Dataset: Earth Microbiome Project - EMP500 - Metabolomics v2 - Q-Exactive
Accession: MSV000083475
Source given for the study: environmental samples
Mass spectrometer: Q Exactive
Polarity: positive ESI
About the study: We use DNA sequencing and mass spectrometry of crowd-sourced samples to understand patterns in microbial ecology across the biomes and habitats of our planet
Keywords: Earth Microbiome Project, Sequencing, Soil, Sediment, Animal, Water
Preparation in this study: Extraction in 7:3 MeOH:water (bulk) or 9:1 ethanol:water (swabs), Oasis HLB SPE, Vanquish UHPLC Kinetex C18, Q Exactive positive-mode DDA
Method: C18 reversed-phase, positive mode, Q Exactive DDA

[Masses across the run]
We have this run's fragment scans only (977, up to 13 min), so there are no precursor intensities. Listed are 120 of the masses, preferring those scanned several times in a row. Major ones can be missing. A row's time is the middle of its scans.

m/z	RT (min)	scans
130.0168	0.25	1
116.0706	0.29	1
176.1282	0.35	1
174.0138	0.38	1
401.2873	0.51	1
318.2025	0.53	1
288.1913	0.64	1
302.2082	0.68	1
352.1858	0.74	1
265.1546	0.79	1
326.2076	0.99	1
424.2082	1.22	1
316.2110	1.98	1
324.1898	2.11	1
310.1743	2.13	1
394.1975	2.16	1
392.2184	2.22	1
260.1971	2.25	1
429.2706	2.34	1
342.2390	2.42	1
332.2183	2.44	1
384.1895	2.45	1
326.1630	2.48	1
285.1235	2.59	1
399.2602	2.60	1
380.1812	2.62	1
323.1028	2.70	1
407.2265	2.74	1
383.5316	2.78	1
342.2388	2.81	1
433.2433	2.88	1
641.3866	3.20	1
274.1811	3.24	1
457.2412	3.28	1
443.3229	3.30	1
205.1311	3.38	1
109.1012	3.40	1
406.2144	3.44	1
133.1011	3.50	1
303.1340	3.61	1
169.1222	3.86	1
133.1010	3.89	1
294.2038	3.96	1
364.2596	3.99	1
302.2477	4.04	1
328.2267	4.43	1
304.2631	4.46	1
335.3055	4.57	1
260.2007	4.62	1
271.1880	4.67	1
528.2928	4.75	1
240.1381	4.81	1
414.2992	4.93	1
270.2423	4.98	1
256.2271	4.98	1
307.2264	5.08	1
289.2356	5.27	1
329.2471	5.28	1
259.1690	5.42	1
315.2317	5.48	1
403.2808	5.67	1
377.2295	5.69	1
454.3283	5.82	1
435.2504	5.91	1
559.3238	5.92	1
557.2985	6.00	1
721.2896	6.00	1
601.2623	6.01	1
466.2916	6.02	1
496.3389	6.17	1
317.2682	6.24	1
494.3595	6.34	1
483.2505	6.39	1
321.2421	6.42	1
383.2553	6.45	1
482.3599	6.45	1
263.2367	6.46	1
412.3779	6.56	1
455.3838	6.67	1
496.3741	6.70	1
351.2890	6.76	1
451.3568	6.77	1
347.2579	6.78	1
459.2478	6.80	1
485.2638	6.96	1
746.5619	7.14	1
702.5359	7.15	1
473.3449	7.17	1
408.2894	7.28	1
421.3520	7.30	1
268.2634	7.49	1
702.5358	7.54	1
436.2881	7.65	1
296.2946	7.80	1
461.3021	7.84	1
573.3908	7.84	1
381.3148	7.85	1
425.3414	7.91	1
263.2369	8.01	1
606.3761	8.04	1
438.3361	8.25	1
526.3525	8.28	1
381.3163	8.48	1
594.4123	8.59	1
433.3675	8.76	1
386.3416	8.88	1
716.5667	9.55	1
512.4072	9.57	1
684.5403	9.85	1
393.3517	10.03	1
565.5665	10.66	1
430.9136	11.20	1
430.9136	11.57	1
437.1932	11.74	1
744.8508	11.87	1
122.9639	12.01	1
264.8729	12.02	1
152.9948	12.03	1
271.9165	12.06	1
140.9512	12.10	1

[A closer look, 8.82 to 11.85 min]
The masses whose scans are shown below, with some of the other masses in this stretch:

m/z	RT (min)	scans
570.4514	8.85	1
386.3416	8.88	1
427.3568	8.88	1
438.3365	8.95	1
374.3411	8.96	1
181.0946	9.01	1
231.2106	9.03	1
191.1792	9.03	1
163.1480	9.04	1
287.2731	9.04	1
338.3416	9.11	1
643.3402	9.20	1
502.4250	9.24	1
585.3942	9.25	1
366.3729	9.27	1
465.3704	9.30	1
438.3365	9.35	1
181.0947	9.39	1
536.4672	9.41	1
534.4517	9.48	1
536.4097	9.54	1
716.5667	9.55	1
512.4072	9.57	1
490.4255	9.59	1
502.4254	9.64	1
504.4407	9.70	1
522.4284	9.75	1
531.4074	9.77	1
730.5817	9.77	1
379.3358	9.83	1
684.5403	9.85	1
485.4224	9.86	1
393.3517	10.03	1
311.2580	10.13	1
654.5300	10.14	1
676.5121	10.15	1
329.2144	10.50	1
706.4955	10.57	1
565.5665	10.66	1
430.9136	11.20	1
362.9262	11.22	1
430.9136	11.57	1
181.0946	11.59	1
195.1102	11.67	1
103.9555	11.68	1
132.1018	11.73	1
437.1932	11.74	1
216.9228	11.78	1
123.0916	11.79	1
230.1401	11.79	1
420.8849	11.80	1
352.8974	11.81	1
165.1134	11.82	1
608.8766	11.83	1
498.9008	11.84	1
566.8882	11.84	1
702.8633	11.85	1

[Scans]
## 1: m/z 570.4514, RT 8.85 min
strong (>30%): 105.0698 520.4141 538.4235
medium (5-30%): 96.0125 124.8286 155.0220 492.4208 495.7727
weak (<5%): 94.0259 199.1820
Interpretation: Ion formula probably C36H60NO4+. Confidence 0.55.
Assigned peaks:
538.4235: C35H56NO3+ (CH4O lost)
520.4141: C35H54NO2+
492.4208: C34H54NO+ (C2H6O3 lost)
105.0698: C8H9+

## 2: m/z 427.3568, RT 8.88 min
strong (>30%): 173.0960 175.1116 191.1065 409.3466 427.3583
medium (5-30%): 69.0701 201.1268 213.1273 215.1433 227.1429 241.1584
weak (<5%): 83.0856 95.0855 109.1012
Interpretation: C29H47O2+; most likely C29H46O2 as [M+H]+. No structure assigned. Confidence 0.93. Likely class: Steroids and steroid derivatives.
Chance of each structure for C29H46O2 [M+H]+:
31% CCC(CCC(C)C1CCC2C3=C(CCC21C)C1(C)CCC(O)CC1=CC3=O)C(C)C
69% other
Assigned peaks:
427.3583: C29H47O2+ precursor
409.3466: C29H45O+ (H2O lost)
241.1584: C17H21O+
227.1429: C16H19O+
215.1433: C15H19O+
213.1273: C15H17O+
201.1268: C14H17O+
191.1065: C12H15O2+
175.1116: C12H15O+
173.0960: C12H13O+
109.1012: C8H13+
95.0855: C7H11+
83.0856: C6H11+
69.0701: C5H9+

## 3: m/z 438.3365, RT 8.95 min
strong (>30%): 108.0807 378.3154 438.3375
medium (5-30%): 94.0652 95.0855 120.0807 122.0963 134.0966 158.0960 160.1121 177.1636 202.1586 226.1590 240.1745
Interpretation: The ion is C29H44NO2+. Confidence 0.99.
Assigned peaks:
438.3375: C29H44NO2+ precursor
378.3154: C27H40N+ (C2H4O2 lost)
240.1745: C17H22N+
226.1590: C16H20N+
202.1586: C14H20N+
177.1636: C13H21+
160.1121: C11H14N+
158.0960: C11H12N+
134.0966: C9H12N+
122.0963: C8H12N+
120.0807: C8H10N+
108.0807: C7H10N+
95.0855: C7H11+
94.0652: C6H8N+

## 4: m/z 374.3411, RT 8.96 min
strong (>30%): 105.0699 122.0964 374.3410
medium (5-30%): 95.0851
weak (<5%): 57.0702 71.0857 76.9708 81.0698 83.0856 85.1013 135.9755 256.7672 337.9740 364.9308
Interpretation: C25H44NO+; most likely C25H43NO as [M+H]+. No structure assigned. Confidence 0.97. Likely class: Fatty Acyls.
Assigned peaks:
374.3410: C25H44NO+ precursor
122.0964: C8H12N+
105.0699: C8H9+
95.0851: C7H11+
85.1013: C6H13+

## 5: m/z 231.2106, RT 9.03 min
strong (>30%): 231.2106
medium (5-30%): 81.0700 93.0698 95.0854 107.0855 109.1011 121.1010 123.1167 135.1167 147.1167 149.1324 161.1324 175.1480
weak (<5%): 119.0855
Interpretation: The ion is C17H27+. Confidence 1.00.
Assigned peaks:
231.2106: C17H27+ precursor
175.1480: C13H19+ (C4H8 lost)
161.1324: C12H17+ (C5H10 lost)
149.1324: C11H17+ (C6H10 lost)
147.1167: C11H15+ (C6H12 lost)
135.1167: C10H15+ (C7H12 lost)
123.1167: C9H15+
121.1010: C9H13+
119.0855: C9H11+
109.1011: C8H13+
107.0855: C8H11+
95.0854: C7H11+
93.0698: C7H9+
81.0700: C6H9+

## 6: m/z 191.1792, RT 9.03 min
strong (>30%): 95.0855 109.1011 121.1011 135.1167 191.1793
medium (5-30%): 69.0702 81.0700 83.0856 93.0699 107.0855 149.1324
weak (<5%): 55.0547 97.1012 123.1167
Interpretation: The ion is C14H23+. Confidence 1.00.
Assigned peaks:
191.1793: C14H23+ precursor
149.1324: C11H17+ (C3H6 lost)
135.1167: C10H15+ (C4H8 lost)
123.1167: C9H15+ (C5H8 lost)
121.1011: C9H13+ (C5H10 lost)
109.1011: C8H13+ (C6H10 lost)
107.0855: C8H11+ (C6H12 lost)
97.1012: C7H13+ (C7H10 lost)
95.0855: C7H11+ (C7H12 lost)
93.0699: C7H9+ (C7H14 lost)
83.0856: C6H11+
81.0700: C6H9+
69.0702: C5H9+
55.0547: C4H7+

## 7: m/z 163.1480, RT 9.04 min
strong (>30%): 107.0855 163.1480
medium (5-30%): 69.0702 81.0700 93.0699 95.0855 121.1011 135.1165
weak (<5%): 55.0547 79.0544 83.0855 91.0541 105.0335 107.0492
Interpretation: The ion is C12H19+. Confidence 1.00.
Assigned peaks:
163.1480: C12H19+ precursor
135.1165: C10H15+ (C2H4 lost)
121.1011: C9H13+ (C3H6 lost)
107.0855: C8H11+ (C4H8 lost)
95.0855: C7H11+ (C5H8 lost)
93.0699: C7H9+ (C5H10 lost)
83.0855: C6H11+ (C6H8 lost)
81.0700: C6H9+ (C6H10 lost)
79.0544: C6H7+ (C6H12 lost)
69.0702: C5H9+ (C7H10 lost)

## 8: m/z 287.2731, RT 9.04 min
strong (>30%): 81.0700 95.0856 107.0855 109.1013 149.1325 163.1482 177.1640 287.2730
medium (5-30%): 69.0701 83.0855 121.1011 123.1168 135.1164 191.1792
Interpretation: The ion is C21H35+. Confidence 1.00.
Assigned peaks:
287.2730: C21H35+ precursor
191.1792: C14H23+ (C7H12 lost)
177.1640: C13H21+
163.1482: C12H19+
149.1325: C11H17+
135.1164: C10H15+
123.1168: C9H15+
121.1011: C9H13+
109.1013: C8H13+
107.0855: C8H11+
95.0856: C7H11+
83.0855: C6H11+
81.0700: C6H9+
69.0701: C5H9+

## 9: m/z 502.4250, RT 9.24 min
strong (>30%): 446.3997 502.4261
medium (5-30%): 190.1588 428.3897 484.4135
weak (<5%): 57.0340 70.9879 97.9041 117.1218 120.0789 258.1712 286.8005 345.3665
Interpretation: The ion is C32H56NO3+. Confidence 0.99.
Chance of each structure for C32H55NO3 [M+H]+:
6% CCCCN(C)C(=O)CCCCCCCC1CC2CC(=O)CCC2(C)C2CCC3(C)C(O)CCC3C12
4% CCCCCCCCCN(CC1(O)CCC2(C)C(CCC3C4CCC(=O)C4(C)CCC32)C1)C(=O)CC
3% CCC(=O)NCCCCCCCCCCC1CC2CC(=O)CCC2(C)C2CCC3(C)C(O)CCC3C12 (in silico)
87% other
Assigned peaks:
502.4261: C32H56NO3+ precursor
484.4135: C32H54NO2+ (H2O lost)
446.3997: C29H52NO2+ (C3H4O lost)
428.3897: C29H50NO+ (C3H6O2 lost)
190.1588: C13H20N+
57.0340: C3H5O+

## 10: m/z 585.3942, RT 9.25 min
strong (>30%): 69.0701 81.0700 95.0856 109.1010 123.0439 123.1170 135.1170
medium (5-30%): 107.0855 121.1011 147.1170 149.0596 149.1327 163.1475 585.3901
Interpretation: Candidate ion formulas, none certain: C39H53O4+, score 0.71. Top candidate: [M+H]+ of C39H52O4. Under C39H53O4+: assigned product ions: 163.1475 C12H19+, 149.1327 C11H17+, 149.0596 C9H9O2+, 147.1170 C11H15+, 135.1170 C10H15+, 123.1170 C9H15+, 123.0439 C7H7O2+, 121.1011 C9H13+, 109.1010 C8H13+, 107.0855 C8H11+, 95.0856 C7H11+, 81.0700 C6H9+, 69.0701 C5H9+.

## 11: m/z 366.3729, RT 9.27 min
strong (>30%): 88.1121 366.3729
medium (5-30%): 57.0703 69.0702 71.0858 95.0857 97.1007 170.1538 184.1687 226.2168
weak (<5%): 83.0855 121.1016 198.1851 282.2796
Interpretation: C24H48NO+; most likely C24H47NO as [M+H]+. No structure assigned. Confidence 0.92. Likely class: Fatty Acyls.
Chance of each structure for C24H47NO [M+H]+:
28% amylamine-C19:1, CCCCCCCCC=CCCCCCCCCC(=O)NCCCCC
72% other
Assigned peaks:
366.3729: C24H48NO+ precursor
282.2796: C18H36NO+ (C6H12 lost)
226.2168: C14H28NO+
198.1851: C12H24NO+
184.1687: C11H22NO+
170.1538: C10H20NO+
121.1016: C9H13+
97.1007: C7H13+
95.0857: C7H11+
88.1121: C5H14N+
83.0855: C6H11+
71.0858: C5H11+
69.0702: C5H9+
57.0703: C4H9+

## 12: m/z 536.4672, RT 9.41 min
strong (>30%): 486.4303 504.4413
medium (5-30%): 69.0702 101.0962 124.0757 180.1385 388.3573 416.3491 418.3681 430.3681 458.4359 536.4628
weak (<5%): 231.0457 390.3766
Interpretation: Ion formula probably C33H62NO4+. Confidence 0.55.
Assigned peaks:
536.4628: C33H62NO4+ precursor
504.4413: C32H58NO3+ (CH4O lost)
486.4303: C32H56NO2+
458.4359: C31H56NO+ (C2H6O3 lost)
418.3681: C27H48NO2+
388.3573: C26H46NO+
180.1385: C11H18NO+
124.0757: C7H10NO+
101.0962: C6H13O+
69.0702: C5H9+

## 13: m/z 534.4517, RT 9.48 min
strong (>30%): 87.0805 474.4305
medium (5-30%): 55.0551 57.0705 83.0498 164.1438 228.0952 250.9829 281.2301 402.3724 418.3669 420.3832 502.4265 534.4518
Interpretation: Ion formula probably C33H60NO4+. Confidence 0.80.
Assigned peaks:
534.4518: C33H60NO4+ precursor
502.4265: C32H56NO3+ (CH4O lost)
474.4305: C31H56NO2+ (C2H4O2 lost)
420.3832: C27H50NO2+
418.3669: C27H48NO2+
402.3724: C27H48NO+
164.1438: C11H18N+
87.0805: C5H11O+
83.0498: C5H7O+
57.0705: C4H9+
55.0551: C4H7+

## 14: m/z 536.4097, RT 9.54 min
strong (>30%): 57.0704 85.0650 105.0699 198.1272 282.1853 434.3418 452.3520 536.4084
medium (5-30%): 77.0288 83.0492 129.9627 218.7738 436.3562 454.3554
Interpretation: Ion formula probably C35H54NO3+. Confidence 0.82.
Assigned peaks:
536.4084: C35H54NO3+ precursor
452.3520: C30H46NO2+ (C5H8O lost)
436.3562: C30H46NO+
434.3418: C30H44NO+
282.1853: C19H24NO+
198.1272: C14H16N+
105.0699: C8H9+
85.0650: C5H9O+
83.0492: C5H7O+
57.0704: C4H9+

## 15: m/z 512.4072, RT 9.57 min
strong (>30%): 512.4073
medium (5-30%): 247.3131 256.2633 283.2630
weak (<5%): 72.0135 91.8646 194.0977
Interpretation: Ion formula probably C31H55NNaO3+. This ion alone may not settle the call. Confidence 0.69.
Assigned peaks:
512.4073: C31H55NNaO3+ precursor
283.2630: C18H35O2+
256.2633: C16H34NO+

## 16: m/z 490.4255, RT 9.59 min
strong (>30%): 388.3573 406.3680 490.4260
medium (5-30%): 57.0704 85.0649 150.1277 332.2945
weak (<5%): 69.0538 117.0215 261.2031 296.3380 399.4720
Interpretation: Ion formula probably C31H56NO3+. Confidence 0.71.
Assigned peaks:
490.4260: C31H56NO3+ precursor
406.3680: C26H48NO2+ (C5H8O lost)
388.3573: C26H46NO+
332.2945: C22H38NO+
150.1277: C10H16N+
85.0649: C5H9O+
57.0704: C4H9+

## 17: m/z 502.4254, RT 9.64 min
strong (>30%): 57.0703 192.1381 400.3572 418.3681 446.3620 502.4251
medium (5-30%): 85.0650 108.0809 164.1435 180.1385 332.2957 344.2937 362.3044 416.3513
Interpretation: Ion formula probably C32H56NO3+. Confidence 0.83.
Assigned peaks:
502.4251: C32H56NO3+ precursor
446.3620: C28H48NO3+ (C4H8 lost)
418.3681: C27H48NO2+ (C5H8O lost)
416.3513: C27H46NO2+ (C5H10O lost)
400.3572: C27H46NO+
362.3044: C23H40NO2+
344.2937: C23H38NO+
332.2957: C22H38NO+
192.1381: C12H18NO+
180.1385: C11H18NO+
164.1435: C11H18N+
108.0809: C7H10N+
85.0650: C5H9O+
57.0703: C4H9+

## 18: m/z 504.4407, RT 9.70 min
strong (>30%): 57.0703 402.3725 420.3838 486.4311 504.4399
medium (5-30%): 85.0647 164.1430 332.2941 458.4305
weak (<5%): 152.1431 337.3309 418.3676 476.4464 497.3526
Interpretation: C32H58NO3+; most likely C32H57NO3 as [M+H]+. No structure assigned. Confidence 0.71.
Assigned peaks:
504.4399: C32H58NO3+ precursor
486.4311: C32H56NO2+ (H2O lost)
476.4464: C31H58NO2+ (CO lost)
420.3838: C27H50NO2+ (C5H8O lost)
402.3725: C27H48NO+
332.2941: C22H38NO+
164.1430: C11H18N+
152.1431: C10H18N+
85.0647: C5H9O+
57.0703: C4H9+

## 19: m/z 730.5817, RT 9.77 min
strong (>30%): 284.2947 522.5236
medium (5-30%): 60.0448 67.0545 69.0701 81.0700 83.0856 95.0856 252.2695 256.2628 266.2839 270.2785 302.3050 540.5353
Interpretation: Ion formula probably C41H80NO9+. Confidence 0.60.
Assigned peaks:
540.5353: C34H70NO3+
522.5236: C34H68NO2+
302.3050: C18H40NO2+
284.2947: C18H38NO+
270.2785: C17H36NO+
266.2839: C18H36N+
256.2628: C16H34NO+
95.0856: C7H11+
83.0856: C6H11+
81.0700: C6H9+
69.0701: C5H9+
67.0545: C5H7+
60.0448: C2H6NO+

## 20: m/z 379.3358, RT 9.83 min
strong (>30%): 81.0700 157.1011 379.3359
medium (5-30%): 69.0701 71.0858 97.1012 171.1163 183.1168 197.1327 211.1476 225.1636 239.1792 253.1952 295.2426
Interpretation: The ion is C28H43+. Confidence 0.92. Likely class: Steroids and steroid derivatives.
Assigned peaks:
379.3359: C28H43+ precursor
295.2426: C22H31+ (C6H12 lost)
253.1952: C19H25+
239.1792: C18H23+
225.1636: C17H21+
211.1476: C16H19+
197.1327: C15H17+
183.1168: C14H15+
171.1163: C13H15+
157.1011: C12H13+
97.1012: C7H13+
81.0700: C6H9+
71.0858: C5H11+
69.0701: C5H9+

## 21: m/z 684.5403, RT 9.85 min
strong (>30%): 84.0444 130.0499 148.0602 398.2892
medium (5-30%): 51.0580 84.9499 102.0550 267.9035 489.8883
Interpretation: By mass alone: 130.0499 C5H8NO3+, 102.0550 C4H8NO2+, 84.0444 C4H6NO+.

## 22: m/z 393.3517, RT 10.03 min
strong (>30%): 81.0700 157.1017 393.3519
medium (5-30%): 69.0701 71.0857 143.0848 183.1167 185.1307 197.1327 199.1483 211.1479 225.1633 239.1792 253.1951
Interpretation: C29H45+; most likely C29H48O2 as [M+H-2H2O]+. No structure assigned. Confidence 0.76.
Assigned peaks:
393.3519: C29H45+ precursor
253.1951: C19H25+
239.1792: C18H23+
225.1633: C17H21+
211.1479: C16H19+
199.1483: C15H19+
197.1327: C15H17+
183.1167: C14H15+
157.1017: C12H13+
143.0848: C11H11+
81.0700: C6H9+
71.0857: C5H11+
69.0701: C5H9+

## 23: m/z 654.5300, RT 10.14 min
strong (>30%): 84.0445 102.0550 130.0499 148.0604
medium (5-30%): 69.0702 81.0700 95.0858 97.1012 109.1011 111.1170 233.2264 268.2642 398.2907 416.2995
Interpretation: C38H72NO7+; most likely C38H71NO7 as [M+H]+. No structure assigned. Confidence 0.95. Likely class: Carboxylic acids and derivatives.
Chance of each structure for C38H71NO7 [M+H]+:
13% CCCCCCCCCCCCCCCC(=O)OCCCCCCCCCCCCCCCCC(=O)NC(CCC(=O)O)C(=O)O (in silico)
5% CCCCCCCCCCCCCCOC(=O)CCC(NC(=O)CCCC(=O)O)C(=O)OCCCCCCCCCCCCCC
4% CCCCCCCCCCCCCCCC(=O)OC(CCCCCCCCCCCCCC)CC(=O)NC(CCC(=O)O)C(=O)O (in silico)
78% other
Assigned peaks:
416.2995: C22H42NO6+
398.2907: C22H40NO5+
268.2642: C17H34NO+
233.2264: C17H29+
148.0604: C5H10NO4+
130.0499: C5H8NO3+
111.1170: C8H15+
109.1011: C8H13+
102.0550: C4H8NO2+
97.1012: C7H13+
95.0858: C7H11+
84.0445: C4H6NO+
81.0700: C6H9+
69.0702: C5H9+

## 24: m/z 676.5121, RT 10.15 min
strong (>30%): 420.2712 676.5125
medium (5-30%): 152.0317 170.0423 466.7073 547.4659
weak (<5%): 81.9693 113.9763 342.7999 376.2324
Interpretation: Appears at about the same time as scan 23, and together they fit one molecule, C38H71NO7, as [M+H]+ there and [M+Na]+ here. The ion is then C38H71NNaO7+.
Assigned peaks:
676.5125: C38H71NNaO7+ precursor
420.2712: C22H39NNaO5+
376.2324: C18H34NO7+
170.0423: C5H9NNaO4+
152.0317: C5H7NNaO3+

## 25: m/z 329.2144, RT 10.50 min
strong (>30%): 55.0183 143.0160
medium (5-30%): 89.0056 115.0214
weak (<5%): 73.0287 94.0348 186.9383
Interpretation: Formula only (level 4): ion C18H33O3S+; adduct uncertain.
Assigned peaks:
143.0160: C6H7O2S+
115.0214: C5H7OS+
89.0056: C3H5OS+
73.0287: C3H5O2+
55.0183: C3H3O+

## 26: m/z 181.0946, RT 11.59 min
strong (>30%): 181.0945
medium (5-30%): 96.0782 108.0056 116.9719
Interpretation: C7H14N2NaO2+; most likely C7H14N2O2 as [M+Na]+. No structure assigned. Confidence 0.97.
Chance of each structure for C7H14N2O2 [M+Na]+:
25% N-(diethylcarbamoyl)acetamide, CCN(CC)C(=O)NC(C)=O
75% other
Assigned peaks:
181.0945: C7H14N2NaO2+ precursor
108.0056: C3H3NNaO2+ (C4H11N lost)
96.0782: C4H11NNa+ (C3H3NO2 lost)

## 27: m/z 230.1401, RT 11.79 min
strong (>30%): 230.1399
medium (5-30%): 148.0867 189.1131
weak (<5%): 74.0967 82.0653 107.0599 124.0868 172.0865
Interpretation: The ion is C12H16N5+. Confidence 1.00. Likely class: Diazines.
Assigned peaks:
230.1399: C12H16N5+ precursor
189.1131: C10H13N4+ (C2H3N lost)
172.0865: C10H10N3+ (C2H6N2 lost)
148.0867: C8H10N3+ (C4H6N2 lost)
124.0868: C6H10N3+
107.0599: C6H7N2+
82.0653: C5H8N+

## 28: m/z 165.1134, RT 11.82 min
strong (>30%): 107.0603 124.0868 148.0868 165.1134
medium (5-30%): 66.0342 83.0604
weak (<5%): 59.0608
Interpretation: The ion is C8H13N4+. Confidence 1.00.
Assigned peaks:
165.1134: C8H13N4+ precursor
148.0868: C8H10N3+ (NH3 lost)
124.0868: C6H10N3+ (C2H3N lost)
107.0603: C6H7N2+ (C2H6N2 lost)
83.0604: C4H7N2+ (C4H6N2 lost)
66.0342: C4H4N+ (C4H9N3 lost)

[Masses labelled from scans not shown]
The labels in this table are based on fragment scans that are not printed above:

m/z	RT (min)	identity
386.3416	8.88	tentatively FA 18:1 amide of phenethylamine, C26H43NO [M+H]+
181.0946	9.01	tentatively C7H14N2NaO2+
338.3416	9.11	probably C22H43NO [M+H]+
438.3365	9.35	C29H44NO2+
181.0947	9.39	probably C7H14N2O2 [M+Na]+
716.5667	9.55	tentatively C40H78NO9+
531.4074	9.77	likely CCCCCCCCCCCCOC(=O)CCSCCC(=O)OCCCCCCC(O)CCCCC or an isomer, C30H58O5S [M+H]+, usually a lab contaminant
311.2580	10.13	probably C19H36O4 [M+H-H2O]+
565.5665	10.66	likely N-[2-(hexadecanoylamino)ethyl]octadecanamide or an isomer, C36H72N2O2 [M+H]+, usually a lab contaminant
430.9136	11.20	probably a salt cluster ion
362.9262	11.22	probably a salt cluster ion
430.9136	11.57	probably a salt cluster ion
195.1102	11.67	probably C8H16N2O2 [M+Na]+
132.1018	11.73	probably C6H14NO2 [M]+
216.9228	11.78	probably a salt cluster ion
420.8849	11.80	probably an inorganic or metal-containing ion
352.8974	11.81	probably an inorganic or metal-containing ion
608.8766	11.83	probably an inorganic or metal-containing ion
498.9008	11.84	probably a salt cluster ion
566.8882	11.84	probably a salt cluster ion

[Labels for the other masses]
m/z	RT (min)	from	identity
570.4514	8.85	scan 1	tentatively C36H60NO4+
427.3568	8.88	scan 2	probably C29H46O2 [M+H]+
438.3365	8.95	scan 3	C29H44NO2+
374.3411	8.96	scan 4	probably C25H43NO [M+H]+
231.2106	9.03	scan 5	C17H27+
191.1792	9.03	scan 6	C14H23+
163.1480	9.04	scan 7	C12H19+
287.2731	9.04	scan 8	C21H35+
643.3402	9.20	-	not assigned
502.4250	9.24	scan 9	C32H56NO3+
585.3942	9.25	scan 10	not assigned
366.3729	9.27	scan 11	probably C24H47NO [M+H]+
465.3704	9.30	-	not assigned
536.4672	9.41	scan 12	tentatively C33H62NO4+
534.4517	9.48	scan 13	tentatively C33H60NO4+
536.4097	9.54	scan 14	tentatively C35H54NO3+
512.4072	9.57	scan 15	tentatively C31H55NNaO3+
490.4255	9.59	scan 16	tentatively C31H56NO3+
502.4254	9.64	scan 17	tentatively C32H56NO3+
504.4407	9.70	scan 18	probably C32H57NO3 [M+H]+
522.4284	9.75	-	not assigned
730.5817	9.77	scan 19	tentatively C41H80NO9+
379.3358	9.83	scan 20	C28H43+
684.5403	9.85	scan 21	not assigned
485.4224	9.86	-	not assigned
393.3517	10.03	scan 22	probably C29H48O2 [M+H-2H2O]+
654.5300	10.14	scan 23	probably C38H71NO7 [M+H]+
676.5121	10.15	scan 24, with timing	probably [M+Na]+ of the molecule that gives 654.5300 (C38H71NO7)
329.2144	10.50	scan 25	C18H33O3S+
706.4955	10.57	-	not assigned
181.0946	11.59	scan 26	probably C7H14N2O2 [M+Na]+
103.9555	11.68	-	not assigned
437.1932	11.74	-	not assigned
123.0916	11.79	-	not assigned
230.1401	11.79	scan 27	C12H16N5+
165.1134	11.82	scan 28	C8H13N4+
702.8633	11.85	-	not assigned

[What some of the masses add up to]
- At 10.14 min, 2 masses probably come from one molecule, C38H71NO7: 654.5300 [M+H]+ and 676.5121 [M+Na]+.